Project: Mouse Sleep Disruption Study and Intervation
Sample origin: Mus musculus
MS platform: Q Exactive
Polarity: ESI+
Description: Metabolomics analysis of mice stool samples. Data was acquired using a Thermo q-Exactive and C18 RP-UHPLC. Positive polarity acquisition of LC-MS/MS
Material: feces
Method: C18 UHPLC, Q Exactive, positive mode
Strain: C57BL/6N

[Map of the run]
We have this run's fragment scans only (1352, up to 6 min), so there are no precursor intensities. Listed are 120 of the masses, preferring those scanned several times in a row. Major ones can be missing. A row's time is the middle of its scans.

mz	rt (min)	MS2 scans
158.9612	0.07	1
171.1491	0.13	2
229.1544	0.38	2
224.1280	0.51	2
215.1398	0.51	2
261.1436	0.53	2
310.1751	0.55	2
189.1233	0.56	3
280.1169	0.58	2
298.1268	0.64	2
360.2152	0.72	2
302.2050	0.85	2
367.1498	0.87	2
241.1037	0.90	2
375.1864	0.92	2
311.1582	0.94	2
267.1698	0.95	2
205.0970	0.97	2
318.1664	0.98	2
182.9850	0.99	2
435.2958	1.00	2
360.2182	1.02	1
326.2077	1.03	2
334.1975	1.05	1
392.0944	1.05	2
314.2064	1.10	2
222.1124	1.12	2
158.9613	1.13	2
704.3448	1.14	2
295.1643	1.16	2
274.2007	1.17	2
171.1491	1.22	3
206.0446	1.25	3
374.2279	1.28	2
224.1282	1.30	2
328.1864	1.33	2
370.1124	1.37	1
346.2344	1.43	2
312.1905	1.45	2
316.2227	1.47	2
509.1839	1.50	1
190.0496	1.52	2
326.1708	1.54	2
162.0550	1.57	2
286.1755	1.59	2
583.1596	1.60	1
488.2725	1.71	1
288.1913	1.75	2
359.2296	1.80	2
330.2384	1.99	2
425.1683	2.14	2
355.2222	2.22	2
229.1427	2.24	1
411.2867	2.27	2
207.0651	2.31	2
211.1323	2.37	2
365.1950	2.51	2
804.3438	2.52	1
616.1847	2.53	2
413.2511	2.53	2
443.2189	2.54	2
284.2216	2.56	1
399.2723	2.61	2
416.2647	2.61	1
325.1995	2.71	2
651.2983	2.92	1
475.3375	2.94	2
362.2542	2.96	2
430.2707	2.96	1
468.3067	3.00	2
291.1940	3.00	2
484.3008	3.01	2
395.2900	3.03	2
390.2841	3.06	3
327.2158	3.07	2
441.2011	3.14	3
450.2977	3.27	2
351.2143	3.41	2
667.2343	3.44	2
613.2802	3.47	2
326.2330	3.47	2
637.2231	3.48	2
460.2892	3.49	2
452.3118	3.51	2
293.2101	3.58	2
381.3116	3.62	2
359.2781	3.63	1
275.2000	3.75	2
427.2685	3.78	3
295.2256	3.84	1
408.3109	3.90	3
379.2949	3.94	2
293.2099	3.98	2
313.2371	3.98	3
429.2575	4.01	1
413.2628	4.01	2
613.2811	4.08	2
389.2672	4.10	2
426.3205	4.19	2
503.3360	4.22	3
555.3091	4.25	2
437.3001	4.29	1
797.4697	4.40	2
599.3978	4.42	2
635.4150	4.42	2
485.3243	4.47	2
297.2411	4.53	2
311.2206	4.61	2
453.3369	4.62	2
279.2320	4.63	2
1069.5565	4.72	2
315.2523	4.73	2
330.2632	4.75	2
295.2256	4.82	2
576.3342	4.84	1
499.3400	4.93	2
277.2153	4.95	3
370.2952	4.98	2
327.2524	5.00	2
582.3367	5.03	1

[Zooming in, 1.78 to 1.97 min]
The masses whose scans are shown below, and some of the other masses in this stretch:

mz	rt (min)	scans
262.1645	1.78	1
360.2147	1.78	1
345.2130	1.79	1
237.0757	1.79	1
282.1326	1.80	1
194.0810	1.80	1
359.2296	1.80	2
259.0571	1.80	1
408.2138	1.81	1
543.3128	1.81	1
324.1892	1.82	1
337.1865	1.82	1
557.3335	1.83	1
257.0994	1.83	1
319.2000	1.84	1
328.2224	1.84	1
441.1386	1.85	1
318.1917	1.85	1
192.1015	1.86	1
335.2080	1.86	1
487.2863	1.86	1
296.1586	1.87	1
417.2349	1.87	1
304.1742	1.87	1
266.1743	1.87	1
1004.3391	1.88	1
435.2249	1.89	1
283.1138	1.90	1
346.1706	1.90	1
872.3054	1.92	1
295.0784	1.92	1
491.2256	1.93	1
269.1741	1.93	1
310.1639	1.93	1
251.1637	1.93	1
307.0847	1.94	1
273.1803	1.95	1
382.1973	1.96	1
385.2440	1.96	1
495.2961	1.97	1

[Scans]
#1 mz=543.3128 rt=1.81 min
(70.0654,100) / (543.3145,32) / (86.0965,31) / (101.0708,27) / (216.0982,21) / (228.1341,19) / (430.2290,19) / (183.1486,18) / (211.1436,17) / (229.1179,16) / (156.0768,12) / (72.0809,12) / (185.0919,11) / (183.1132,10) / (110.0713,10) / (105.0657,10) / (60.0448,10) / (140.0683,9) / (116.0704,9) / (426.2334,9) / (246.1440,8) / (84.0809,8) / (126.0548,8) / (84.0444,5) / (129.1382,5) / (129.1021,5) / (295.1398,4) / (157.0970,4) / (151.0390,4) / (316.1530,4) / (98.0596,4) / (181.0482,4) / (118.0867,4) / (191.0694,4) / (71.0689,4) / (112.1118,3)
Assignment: C24H43N6O8+; most likely C24H42N6O8 as [M+H]+. No structure assigned. Likely class: Polypeptides.
Peak formulas, by exact mass:
543.3145 C24H43N6O8+ (precursor)
430.2290 C18H32N5O7+ loss of C6H11NO
426.2334 C19H32N5O6+ loss of C5H11NO2
246.1440 C10H20N3O4+
229.1179 C10H17N2O4+
228.1341 C10H18N3O3+
216.0982 C8H14N3O4+
211.1436 C11H19N2O2+
185.0919 C8H13N2O3+
183.1486 C10H19N2O+
183.1132 C9H15N2O2+
157.0970 C7H13N2O2+
156.0768 C6H10N3O2+
129.1382 C7H17N2+
129.1021 C6H13N2O+
126.0548 C6H8NO2+
116.0704 C5H10NO2+
110.0713 C5H8N3+
105.0657 C3H9N2O2+
101.0708 C4H9N2O+
86.0965 C5H12N+
84.0809 C5H10N+
84.0444 C4H6NO+
72.0809 C4H10N+
70.0654 C4H8N+
60.0448 C2H6NO+

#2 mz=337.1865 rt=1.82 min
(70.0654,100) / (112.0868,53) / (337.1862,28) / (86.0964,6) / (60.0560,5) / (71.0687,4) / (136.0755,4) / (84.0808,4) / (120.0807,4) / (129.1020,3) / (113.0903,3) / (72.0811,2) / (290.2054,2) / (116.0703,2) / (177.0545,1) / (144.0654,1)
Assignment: Best ion formula, uncertain: C16H25N4O4+. This ion alone may not settle the call.
Peak formulas, by exact mass:
337.1862 C16H25N4O4+ (precursor)
112.0868 C5H10N3+
86.0964 C5H12N+
70.0654 C4H8N+

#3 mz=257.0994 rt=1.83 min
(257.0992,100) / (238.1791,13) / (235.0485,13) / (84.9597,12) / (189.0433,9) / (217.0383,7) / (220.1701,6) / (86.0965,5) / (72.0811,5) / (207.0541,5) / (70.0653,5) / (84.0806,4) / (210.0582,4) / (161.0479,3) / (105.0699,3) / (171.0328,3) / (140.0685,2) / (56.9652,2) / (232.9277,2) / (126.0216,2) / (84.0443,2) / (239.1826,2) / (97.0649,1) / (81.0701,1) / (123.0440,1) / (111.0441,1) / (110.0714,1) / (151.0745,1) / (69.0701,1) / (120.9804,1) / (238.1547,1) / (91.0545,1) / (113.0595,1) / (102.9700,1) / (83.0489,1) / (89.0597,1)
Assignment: By mass alone: 105.0699 C8H9+, 97.0649 C6H9O+, 91.0545 C7H7+, 89.0597 C4H9O2+, 86.0965 C5H12N+, 84.0806 C5H10N+, 84.0443 C4H6NO+, 81.0701 C6H9+, 72.0811 C4H10N+, 70.0653 C4H8N+, 69.0701 C5H9+.

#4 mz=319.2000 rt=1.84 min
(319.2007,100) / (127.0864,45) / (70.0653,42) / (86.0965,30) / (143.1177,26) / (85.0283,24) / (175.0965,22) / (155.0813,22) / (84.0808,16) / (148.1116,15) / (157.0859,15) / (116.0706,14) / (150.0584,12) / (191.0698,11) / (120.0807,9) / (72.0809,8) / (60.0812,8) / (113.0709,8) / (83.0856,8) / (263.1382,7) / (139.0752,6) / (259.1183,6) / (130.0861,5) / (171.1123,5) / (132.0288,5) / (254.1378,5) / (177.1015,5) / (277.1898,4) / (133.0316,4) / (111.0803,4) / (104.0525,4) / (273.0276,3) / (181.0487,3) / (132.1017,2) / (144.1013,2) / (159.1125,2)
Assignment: Precursor loses C4H8 to 263.1382. By mass alone: 148.1116 C10H14N+, 120.0807 C8H10N+, 116.0706 C5H10NO2+, 113.0709 C5H9N2O+, 86.0965 C5H12N+, 85.0283 C4H5O2+, 84.0808 C5H10N+, 83.0856 C6H11+, 72.0809 C4H10N+, 70.0653 C4H8N+, 60.0812 C3H10N+. Formula candidates: C18H27N2O3+, score 0.18.

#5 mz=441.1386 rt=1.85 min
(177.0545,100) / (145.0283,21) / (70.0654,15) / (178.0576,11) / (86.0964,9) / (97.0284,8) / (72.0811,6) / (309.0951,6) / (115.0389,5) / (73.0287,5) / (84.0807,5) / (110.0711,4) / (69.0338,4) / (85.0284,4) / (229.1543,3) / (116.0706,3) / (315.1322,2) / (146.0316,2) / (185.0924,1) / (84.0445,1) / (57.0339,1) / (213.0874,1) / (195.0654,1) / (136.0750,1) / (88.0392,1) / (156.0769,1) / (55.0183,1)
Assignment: By mass alone: 115.0389 C5H7O3+, 86.0964 C5H12N+, 73.0287 C3H5O2+, 72.0811 C4H10N+, 70.0654 C4H8N+.

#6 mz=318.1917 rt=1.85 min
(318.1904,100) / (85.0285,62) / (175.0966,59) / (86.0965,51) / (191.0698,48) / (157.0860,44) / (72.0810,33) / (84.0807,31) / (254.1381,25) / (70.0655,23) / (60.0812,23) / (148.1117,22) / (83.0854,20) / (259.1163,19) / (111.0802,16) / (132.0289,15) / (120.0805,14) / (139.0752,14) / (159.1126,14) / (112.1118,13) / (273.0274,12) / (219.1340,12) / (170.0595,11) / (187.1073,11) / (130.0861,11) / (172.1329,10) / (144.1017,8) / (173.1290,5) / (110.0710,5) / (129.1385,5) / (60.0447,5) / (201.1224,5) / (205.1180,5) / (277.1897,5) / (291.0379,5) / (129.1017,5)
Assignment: CAR 8:1;O2, C15H27NO6, [M+H]+; acylcarnitine by its class-specific fragments.
Peak formulas, by exact mass:
318.1904 C15H28NO6+ (precursor)
259.1163 C12H19O6+ loss of C3H9N
254.1381 C13H20NO4+
175.0966 C8H15O4+ loss of C7H13NO2
172.1329 C9H18NO2+ loss of C6H10O4
170.0595 C11H8NO+
157.0860 C8H13O3+ loss of C7H15NO3
148.1117 C10H14N+
144.1017 C7H14NO2+ loss of C8H14O4
139.0752 C8H11O2+ loss of C7H17NO4
132.0289 C4H6NO4+ loss of C11H22O2
130.0861 C6H12NO2+ loss of C9H16O4
120.0805 C8H10N+
112.1118 C7H14N+
111.0802 C7H11O+
86.0965 C5H12N+
85.0285 C4H5O2+
84.0807 C5H10N+
83.0854 C6H11+
72.0810 C4H10N+
70.0655 C4H8N+
60.0812 C3H10N+
60.0447 C2H6NO+

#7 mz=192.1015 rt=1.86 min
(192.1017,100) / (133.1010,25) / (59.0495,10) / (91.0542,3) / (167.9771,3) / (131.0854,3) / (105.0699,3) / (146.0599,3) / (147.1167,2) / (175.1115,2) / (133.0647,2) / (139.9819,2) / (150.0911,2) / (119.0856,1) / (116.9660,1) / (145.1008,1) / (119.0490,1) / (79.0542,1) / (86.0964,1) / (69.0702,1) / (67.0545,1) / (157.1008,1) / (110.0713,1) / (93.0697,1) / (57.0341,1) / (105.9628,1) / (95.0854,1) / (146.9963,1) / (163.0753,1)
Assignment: Composition C11H14NO2+; not identified further.
Peak formulas, by exact mass:
192.1017 C11H14NO2+ (precursor)
150.0911 C9H12NO+ loss of C2H2O
146.0599 C9H8NO+ loss of C2H6O
133.1010 C10H13+ loss of CHNO2
133.0647 C9H9O+ loss of C2H5NO
131.0854 C10H11+ loss of CH3NO2
119.0856 C9H11+ loss of C2H3NO2
105.0699 C8H9+ loss of C3H5NO2
91.0542 C7H7+ loss of C4H7NO2
59.0495 C3H7O+ loss of C8H7NO

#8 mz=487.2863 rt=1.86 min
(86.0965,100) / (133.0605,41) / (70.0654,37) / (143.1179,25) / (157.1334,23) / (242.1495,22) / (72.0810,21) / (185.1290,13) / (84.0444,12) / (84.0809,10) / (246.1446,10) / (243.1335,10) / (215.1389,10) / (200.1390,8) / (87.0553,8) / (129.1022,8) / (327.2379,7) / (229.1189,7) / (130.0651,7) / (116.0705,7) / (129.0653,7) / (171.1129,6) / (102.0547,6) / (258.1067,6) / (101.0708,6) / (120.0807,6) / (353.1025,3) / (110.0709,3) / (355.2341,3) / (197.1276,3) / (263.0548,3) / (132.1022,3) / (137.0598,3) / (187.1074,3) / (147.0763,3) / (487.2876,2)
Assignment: C21H39N6O7+; most likely C21H38N6O7 as [M+H]+. No structure assigned.
Peak formulas, by exact mass:
487.2876 C21H39N6O7+ (precursor)
327.2379 C16H31N4O3+ loss of C5H8N2O4
246.1446 C10H20N3O4+
243.1335 C11H19N2O4+
242.1495 C11H20N3O3+
215.1389 C10H19N2O3+
200.1390 C9H18N3O2+
185.1290 C9H17N2O2+
171.1129 C8H15N2O2+
157.1334 C8H17N2O+
143.1179 C7H15N2O+
133.0605 C4H9N2O3+
130.0651 C9H8N+
129.1022 C6H13N2O+
129.0653 C5H9N2O2+
120.0807 C8H10N+
116.0705 C5H10NO2+
102.0547 C4H8NO2+
101.0708 C4H9N2O+
87.0553 C3H7N2O+
86.0965 C5H12N+
84.0809 C5H10N+
84.0444 C4H6NO+
72.0810 C4H10N+
70.0654 C4H8N+

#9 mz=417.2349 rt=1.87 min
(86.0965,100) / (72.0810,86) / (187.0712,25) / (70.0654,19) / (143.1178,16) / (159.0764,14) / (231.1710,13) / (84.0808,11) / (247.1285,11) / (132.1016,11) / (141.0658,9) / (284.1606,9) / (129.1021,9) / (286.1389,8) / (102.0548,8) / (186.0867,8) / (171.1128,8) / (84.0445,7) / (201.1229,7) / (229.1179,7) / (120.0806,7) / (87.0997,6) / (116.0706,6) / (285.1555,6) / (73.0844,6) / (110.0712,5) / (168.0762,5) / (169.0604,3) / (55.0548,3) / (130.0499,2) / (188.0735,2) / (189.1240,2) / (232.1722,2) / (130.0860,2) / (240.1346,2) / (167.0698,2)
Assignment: C18H33N4O7+; most likely C18H32N4O7 as [M+H]+. No structure assigned.
Peak formulas, by exact mass:
286.1389 C12H20N3O5+ loss of C6H13NO2
285.1555 C12H21N4O4+ loss of C6H12O3
284.1606 C13H22N3O4+ loss of C5H11NO3
247.1285 C10H19N2O5+ loss of C8H14N2O2
231.1710 C11H23N2O3+ loss of C7H10N2O4
229.1179 C10H17N2O4+ loss of C8H16N2O3
201.1229 C9H17N2O3+
187.0712 C7H11N2O4+
186.0867 C7H12N3O3+
171.1128 C8H15N2O2+
168.0762 C7H10N3O2+
159.0764 C6H11N2O3+
143.1178 C7H15N2O+
141.0658 C6H9N2O2+
132.1016 C6H14NO2+
129.1021 C6H13N2O+
120.0806 C8H10N+
116.0706 C5H10NO2+
110.0712 C5H8N3+
102.0548 C4H8NO2+
86.0965 C5H12N+
84.0808 C5H10N+
84.0445 C4H6NO+
72.0810 C4H10N+
70.0654 C4H8N+

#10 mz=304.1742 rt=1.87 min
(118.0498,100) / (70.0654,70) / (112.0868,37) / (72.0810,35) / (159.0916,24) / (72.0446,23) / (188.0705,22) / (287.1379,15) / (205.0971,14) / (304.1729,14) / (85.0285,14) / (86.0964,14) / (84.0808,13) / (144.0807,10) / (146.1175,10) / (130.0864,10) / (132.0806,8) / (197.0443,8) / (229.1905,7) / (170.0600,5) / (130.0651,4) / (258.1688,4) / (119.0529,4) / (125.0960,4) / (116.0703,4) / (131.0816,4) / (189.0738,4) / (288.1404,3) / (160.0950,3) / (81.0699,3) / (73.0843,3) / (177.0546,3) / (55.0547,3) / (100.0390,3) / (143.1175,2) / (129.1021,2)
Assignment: By mass alone: 144.0807 C10H10N+, 132.0806 C9H10N+, 130.0864 C6H12NO2+, 118.0498 C4H8NO3+, 86.0964 C5H12N+, 85.0285 C4H5O2+, 84.0808 C5H10N+, 72.0810 C4H10N+, 72.0446 C3H6NO+, 70.0654 C4H8N+.

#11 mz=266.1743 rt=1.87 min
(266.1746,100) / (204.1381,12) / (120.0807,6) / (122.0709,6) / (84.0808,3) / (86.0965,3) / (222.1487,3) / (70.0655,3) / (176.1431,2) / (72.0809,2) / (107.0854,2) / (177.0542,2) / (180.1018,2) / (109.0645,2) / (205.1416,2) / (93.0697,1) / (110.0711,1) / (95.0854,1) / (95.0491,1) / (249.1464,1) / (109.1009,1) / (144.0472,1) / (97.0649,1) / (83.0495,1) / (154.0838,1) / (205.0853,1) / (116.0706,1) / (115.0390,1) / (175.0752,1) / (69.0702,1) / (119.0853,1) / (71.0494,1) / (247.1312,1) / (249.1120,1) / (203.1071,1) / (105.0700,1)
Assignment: Composition C15H24NO3+; not identified further.
Peak formulas, by exact mass:
266.1746 C15H24NO3+ (precursor)
222.1487 C13H20NO2+ loss of C2H4O
204.1381 C13H18NO+ loss of C2H6O2
203.1071 C13H15O2+
180.1018 C10H14NO2+ loss of C5H10O
176.1431 C12H18N+ loss of C3H6O3
120.0807 C8H10N+ loss of C7H14O3
119.0853 C9H11+ loss of C6H13NO3
116.0706 C5H10NO2+ loss of C10H14O
115.0390 C5H7O3+ loss of C10H17N
109.1009 C8H13+ loss of C7H11NO3
109.0645 C7H9O+ loss of C8H15NO2
107.0854 C8H11+ loss of C7H13NO3
105.0700 C8H9+ loss of C7H15NO3
97.0649 C6H9O+ loss of C9H15NO2
95.0854 C7H11+ loss of C8H13NO3
95.0491 C6H7O+ loss of C9H17NO2
93.0697 C7H9+ loss of C8H15NO3
86.0965 C5H12N+ loss of C10H12O3
84.0808 C5H10N+ loss of C10H14O3
83.0495 C5H7O+ loss of C10H17NO2
72.0809 C4H10N+ loss of C11H14O3
71.0494 C4H7O+ loss of C11H17NO2
70.0655 C4H8N+ loss of C11H16O3
69.0702 C5H9+ loss of C10H15NO3

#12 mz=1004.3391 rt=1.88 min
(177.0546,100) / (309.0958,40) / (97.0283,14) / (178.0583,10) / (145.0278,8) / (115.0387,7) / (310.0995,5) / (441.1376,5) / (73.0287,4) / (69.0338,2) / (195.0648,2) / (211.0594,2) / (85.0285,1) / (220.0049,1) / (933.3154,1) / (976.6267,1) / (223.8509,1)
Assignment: C40H62NO28+; most likely C40H58O28 as [M+NH4]+. No structure assigned.
Peak formulas, by exact mass:
441.1376 C20H25O11+
309.0958 C15H17O7+
177.0546 C10H9O3+
145.0278 C9H5O2+
115.0387 C5H7O3+
97.0283 C5H5O2+
73.0287 C3H5O2+

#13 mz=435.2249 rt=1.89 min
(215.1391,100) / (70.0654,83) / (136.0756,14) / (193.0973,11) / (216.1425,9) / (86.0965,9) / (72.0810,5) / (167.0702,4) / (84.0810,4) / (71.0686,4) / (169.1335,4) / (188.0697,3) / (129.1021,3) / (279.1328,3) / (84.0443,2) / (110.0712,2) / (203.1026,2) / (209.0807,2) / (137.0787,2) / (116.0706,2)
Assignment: C21H31N4O6+; most likely C21H30N4O6 as [M+H]+. No structure assigned. Likely class: Polypeptides.
Candidates for C21H30N4O6 [M+H]+, with the chance of each:
CC(C)C(NC(=O)C1CCCN1C(=O)C(Cc1ccc(O)cc1)NC(=O)CN)C(=O)O (in silico), p=0.21
something else, p=0.79
Peak formulas, by exact mass:
215.1391 C10H19N2O3+
193.0973 C10H13N2O2+
136.0756 C8H10NO+
86.0965 C5H12N+
72.0810 C4H10N+
70.0654 C4H8N+

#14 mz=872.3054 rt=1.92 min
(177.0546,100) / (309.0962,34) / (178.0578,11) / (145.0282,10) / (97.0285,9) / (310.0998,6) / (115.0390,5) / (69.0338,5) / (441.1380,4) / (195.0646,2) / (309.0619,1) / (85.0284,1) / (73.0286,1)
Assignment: C35H54NO24+; most likely C35H50O24 as [M+NH4]+. No structure assigned. Likely class: Cinnamic acids and derivatives.
Peak formulas, by exact mass:
441.1380 C20H25O11+
309.0962 C15H17O7+
177.0546 C10H9O3+
145.0282 C9H5O2+
115.0390 C5H7O3+
97.0285 C5H5O2+
69.0338 C4H5O+

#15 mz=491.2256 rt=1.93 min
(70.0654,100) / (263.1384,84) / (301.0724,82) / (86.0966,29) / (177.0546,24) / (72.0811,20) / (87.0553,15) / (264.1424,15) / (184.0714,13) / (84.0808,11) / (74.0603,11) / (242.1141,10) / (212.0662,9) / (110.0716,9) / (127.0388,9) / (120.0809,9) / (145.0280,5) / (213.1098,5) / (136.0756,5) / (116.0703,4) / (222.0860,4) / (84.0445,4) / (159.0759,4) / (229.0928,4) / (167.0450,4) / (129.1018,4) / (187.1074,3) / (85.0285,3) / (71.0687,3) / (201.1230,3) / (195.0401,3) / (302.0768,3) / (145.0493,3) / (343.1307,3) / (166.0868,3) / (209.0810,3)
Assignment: C22H31N6O7+; most likely C22H30N6O7 as [M+H]+. No structure assigned. Likely class: Polypeptides.
Candidates for C22H30N6O7 [M+H]+, with the chance of each:
NC(=O)CC(N)C(=O)NC(CC(N)=O)C(=O)N1CCCC1C(=O)NC(Cc1ccccc1)C(=O)O (in silico), p=0.21
something else, p=0.79
Peak formulas, by exact mass:
301.0724 C19H11NO3+•
263.1384 C14H19N2O3+
242.1141 C10H16N3O4+
213.1098 C7H13N6O2+
212.0662 C8H10N3O4+
184.0714 C7H10N3O3+
177.0546 C10H9O3+
145.0280 C9H5O2+
136.0756 C8H10NO+
127.0388 C6H7O3+
120.0809 C8H10N+
116.0703 C5H10NO2+
110.0716 C5H8N3+
87.0553 C3H7N2O+
86.0966 C5H12N+
84.0808 C5H10N+
84.0445 C4H6NO+
74.0603 C3H8NO+
72.0811 C4H10N+
70.0654 C4H8N+

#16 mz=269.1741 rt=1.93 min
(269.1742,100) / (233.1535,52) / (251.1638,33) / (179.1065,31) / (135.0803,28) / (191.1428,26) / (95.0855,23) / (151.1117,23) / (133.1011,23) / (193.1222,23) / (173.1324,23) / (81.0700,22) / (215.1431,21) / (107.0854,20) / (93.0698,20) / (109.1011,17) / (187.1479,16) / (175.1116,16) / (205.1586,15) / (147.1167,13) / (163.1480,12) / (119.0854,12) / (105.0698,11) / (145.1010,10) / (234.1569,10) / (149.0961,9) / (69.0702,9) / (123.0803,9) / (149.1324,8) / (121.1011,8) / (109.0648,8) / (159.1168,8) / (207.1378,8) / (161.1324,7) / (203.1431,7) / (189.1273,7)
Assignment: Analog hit: alprostadil | CCCCCC(O)C=CC1C(O)CC(=O)C1CCCCCCC(=O)O | [M+H-H2O]+ | delta -68.0626 | -C5H8. That gives C15H25O4+. The scaffold is a hypothesis.
Peak formulas, by exact mass:
269.1742 C15H25O4+ (precursor)
251.1638 C15H23O3+ loss of H2O
233.1535 C15H21O2+ loss of 2 H2O
215.1431 C15H19O+ loss of 3 H2O
207.1378 C13H19O2+ loss of C2H6O2
205.1586 C14H21O+ loss of CH2O2 + H2O
203.1431 C14H19O+
193.1222 C12H17O2+ loss of C3H8O2
191.1428 C13H19O+ loss of C2H6O3
189.1273 C13H17O+
187.1479 C14H19+
175.1116 C12H15O+
173.1324 C13H17+
161.1324 C12H17+ loss of C3H8O4
159.1168 C12H15+
149.1324 C11H17+ loss of C4H8O4
147.1167 C11H15+ loss of C4H10O4
145.1010 C11H13+
135.0803 C9H11O+ loss of C6H14O3
133.1011 C10H13+ loss of C5H12O4
123.0803 C8H11O+ loss of C7H14O3
121.1011 C9H13+ loss of C6H12O4
119.0854 C9H11+ loss of C6H14O4
109.1011 C8H13+ loss of C7H12O4
107.0854 C8H11+ loss of C7H14O4
105.0698 C8H9+ loss of C7H16O4
95.0855 C7H11+ loss of C8H14O4
93.0698 C7H9+ loss of C8H16O4
81.0700 C6H9+ loss of C9H16O4

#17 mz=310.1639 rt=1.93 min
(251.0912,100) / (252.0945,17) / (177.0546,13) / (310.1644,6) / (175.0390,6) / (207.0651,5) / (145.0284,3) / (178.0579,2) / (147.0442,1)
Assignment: Sinapine, C16H24NO5, [M]+, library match (level 2). SMILES COc1cc(C=CC(=O)OCC[N+](C)(C)C)cc(OC)c1O. Compound class: Phenylpropanoids and polyketides / Cinnamic acids and derivatives.
Peak formulas, by exact mass:
310.1644 C16H24NO5+ (precursor)
251.0912 C13H15O5+ loss of C3H9N
207.0651 C11H11O4+ loss of C5H13NO
147.0442 C9H7O2+ coumaroyl acylium

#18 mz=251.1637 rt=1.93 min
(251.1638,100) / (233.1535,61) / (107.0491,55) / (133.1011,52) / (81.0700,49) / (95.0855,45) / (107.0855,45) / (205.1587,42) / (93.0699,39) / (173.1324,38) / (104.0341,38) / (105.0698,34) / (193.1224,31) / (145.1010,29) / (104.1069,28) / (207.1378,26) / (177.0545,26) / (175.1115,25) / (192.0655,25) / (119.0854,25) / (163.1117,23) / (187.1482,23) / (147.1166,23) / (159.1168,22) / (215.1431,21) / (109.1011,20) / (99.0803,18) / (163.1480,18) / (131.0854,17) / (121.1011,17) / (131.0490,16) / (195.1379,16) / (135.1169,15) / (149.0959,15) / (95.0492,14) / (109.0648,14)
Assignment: Composition C15H23O3+; not identified further.
Peak formulas, by exact mass:
251.1638 C15H23O3+ (precursor)
233.1535 C15H21O2+ loss of H2O
215.1431 C15H19O+ loss of 2 H2O
207.1378 C13H19O2+ loss of C2H4O
205.1587 C14H21O+ loss of CH2O2
195.1379 C12H19O2+ loss of C3H4O
193.1224 C12H17O2+ loss of C3H6O
187.1482 C14H19+ loss of CH2O2 + H2O
175.1115 C12H15O+ loss of C3H8O2
173.1324 C13H17+ loss of C2H6O3
163.1480 C12H19+ loss of C3H4O3
163.1117 C11H15O+ loss of C4H8O2
159.1168 C12H15+ loss of C3H8O3
149.0959 C10H13O+ loss of C5H10O2
147.1166 C11H15+ loss of C4H8O3
145.1010 C11H13+ loss of C4H10O3
135.1169 C10H15+ loss of C5H8O3
133.1011 C10H13+ loss of C5H10O3
131.0854 C10H11+ loss of C5H12O3
131.0490 C9H7O+
121.1011 C9H13+ loss of C6H10O3
119.0854 C9H11+ loss of C6H12O3
109.1011 C8H13+ loss of C7H10O3
109.0648 C7H9O+ loss of C8H14O2
107.0855 C8H11+ loss of C7H12O3
107.0491 C7H7O+ loss of C8H16O2
105.0698 C8H9+ loss of C7H14O3
99.0803 C6H11O+ loss of C9H12O2
95.0855 C7H11+ loss of C8H12O3
95.0492 C6H7O+ loss of C9H16O2
93.0699 C7H9+ loss of C8H14O3
81.0700 C6H9+ loss of C9H14O3

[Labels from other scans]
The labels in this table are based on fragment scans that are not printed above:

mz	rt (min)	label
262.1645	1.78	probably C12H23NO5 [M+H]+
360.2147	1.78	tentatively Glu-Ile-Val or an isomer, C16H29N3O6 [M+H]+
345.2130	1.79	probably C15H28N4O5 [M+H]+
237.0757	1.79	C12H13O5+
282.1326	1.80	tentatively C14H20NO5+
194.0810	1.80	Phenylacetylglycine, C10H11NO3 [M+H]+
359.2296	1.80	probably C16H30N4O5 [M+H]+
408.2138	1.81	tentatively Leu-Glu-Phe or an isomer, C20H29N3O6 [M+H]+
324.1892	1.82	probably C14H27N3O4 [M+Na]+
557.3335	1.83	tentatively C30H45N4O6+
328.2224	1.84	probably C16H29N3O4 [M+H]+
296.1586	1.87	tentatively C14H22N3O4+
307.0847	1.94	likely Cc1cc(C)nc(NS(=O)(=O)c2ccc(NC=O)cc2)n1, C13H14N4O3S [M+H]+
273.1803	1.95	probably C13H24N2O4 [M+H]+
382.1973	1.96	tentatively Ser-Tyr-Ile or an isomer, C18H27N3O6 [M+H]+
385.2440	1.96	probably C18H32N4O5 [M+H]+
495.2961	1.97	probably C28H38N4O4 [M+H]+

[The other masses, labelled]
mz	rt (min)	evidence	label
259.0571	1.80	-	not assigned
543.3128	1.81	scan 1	probably C24H42N6O8 [M+H]+
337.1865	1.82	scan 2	tentatively C16H25N4O4+
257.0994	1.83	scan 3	not assigned
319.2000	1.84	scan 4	not assigned
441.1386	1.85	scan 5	not assigned
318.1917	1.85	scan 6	CAR 8:1;O2, C15H27NO6 [M+H]+
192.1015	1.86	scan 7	C11H14NO2+
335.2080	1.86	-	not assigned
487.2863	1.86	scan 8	probably C21H38N6O7 [M+H]+
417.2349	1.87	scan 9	probably C18H32N4O7 [M+H]+
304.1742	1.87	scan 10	not assigned
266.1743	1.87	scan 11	C15H24NO3+
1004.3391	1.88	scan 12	probably C40H58O28 [M+NH4]+
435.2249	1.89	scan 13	probably C21H30N4O6 [M+H]+
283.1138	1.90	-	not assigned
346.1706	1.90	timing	probably [M+2Na-H]+ of the molecule that gives 324.1892 (C14H27N3O4)
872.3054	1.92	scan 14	probably C35H50O24 [M+NH4]+
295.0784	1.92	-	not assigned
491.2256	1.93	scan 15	probably C22H30N6O7 [M+H]+
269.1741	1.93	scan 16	C15H25O4+
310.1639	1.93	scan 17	putatively Sinapine, C16H24NO5 [M]+
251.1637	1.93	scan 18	C15H23O3+

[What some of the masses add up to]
- At 1.82 min, 2 masses probably come from one molecule, C14H27N3O4: 324.1892 [M+Na]+ and 346.1706 [M+2Na-H]+.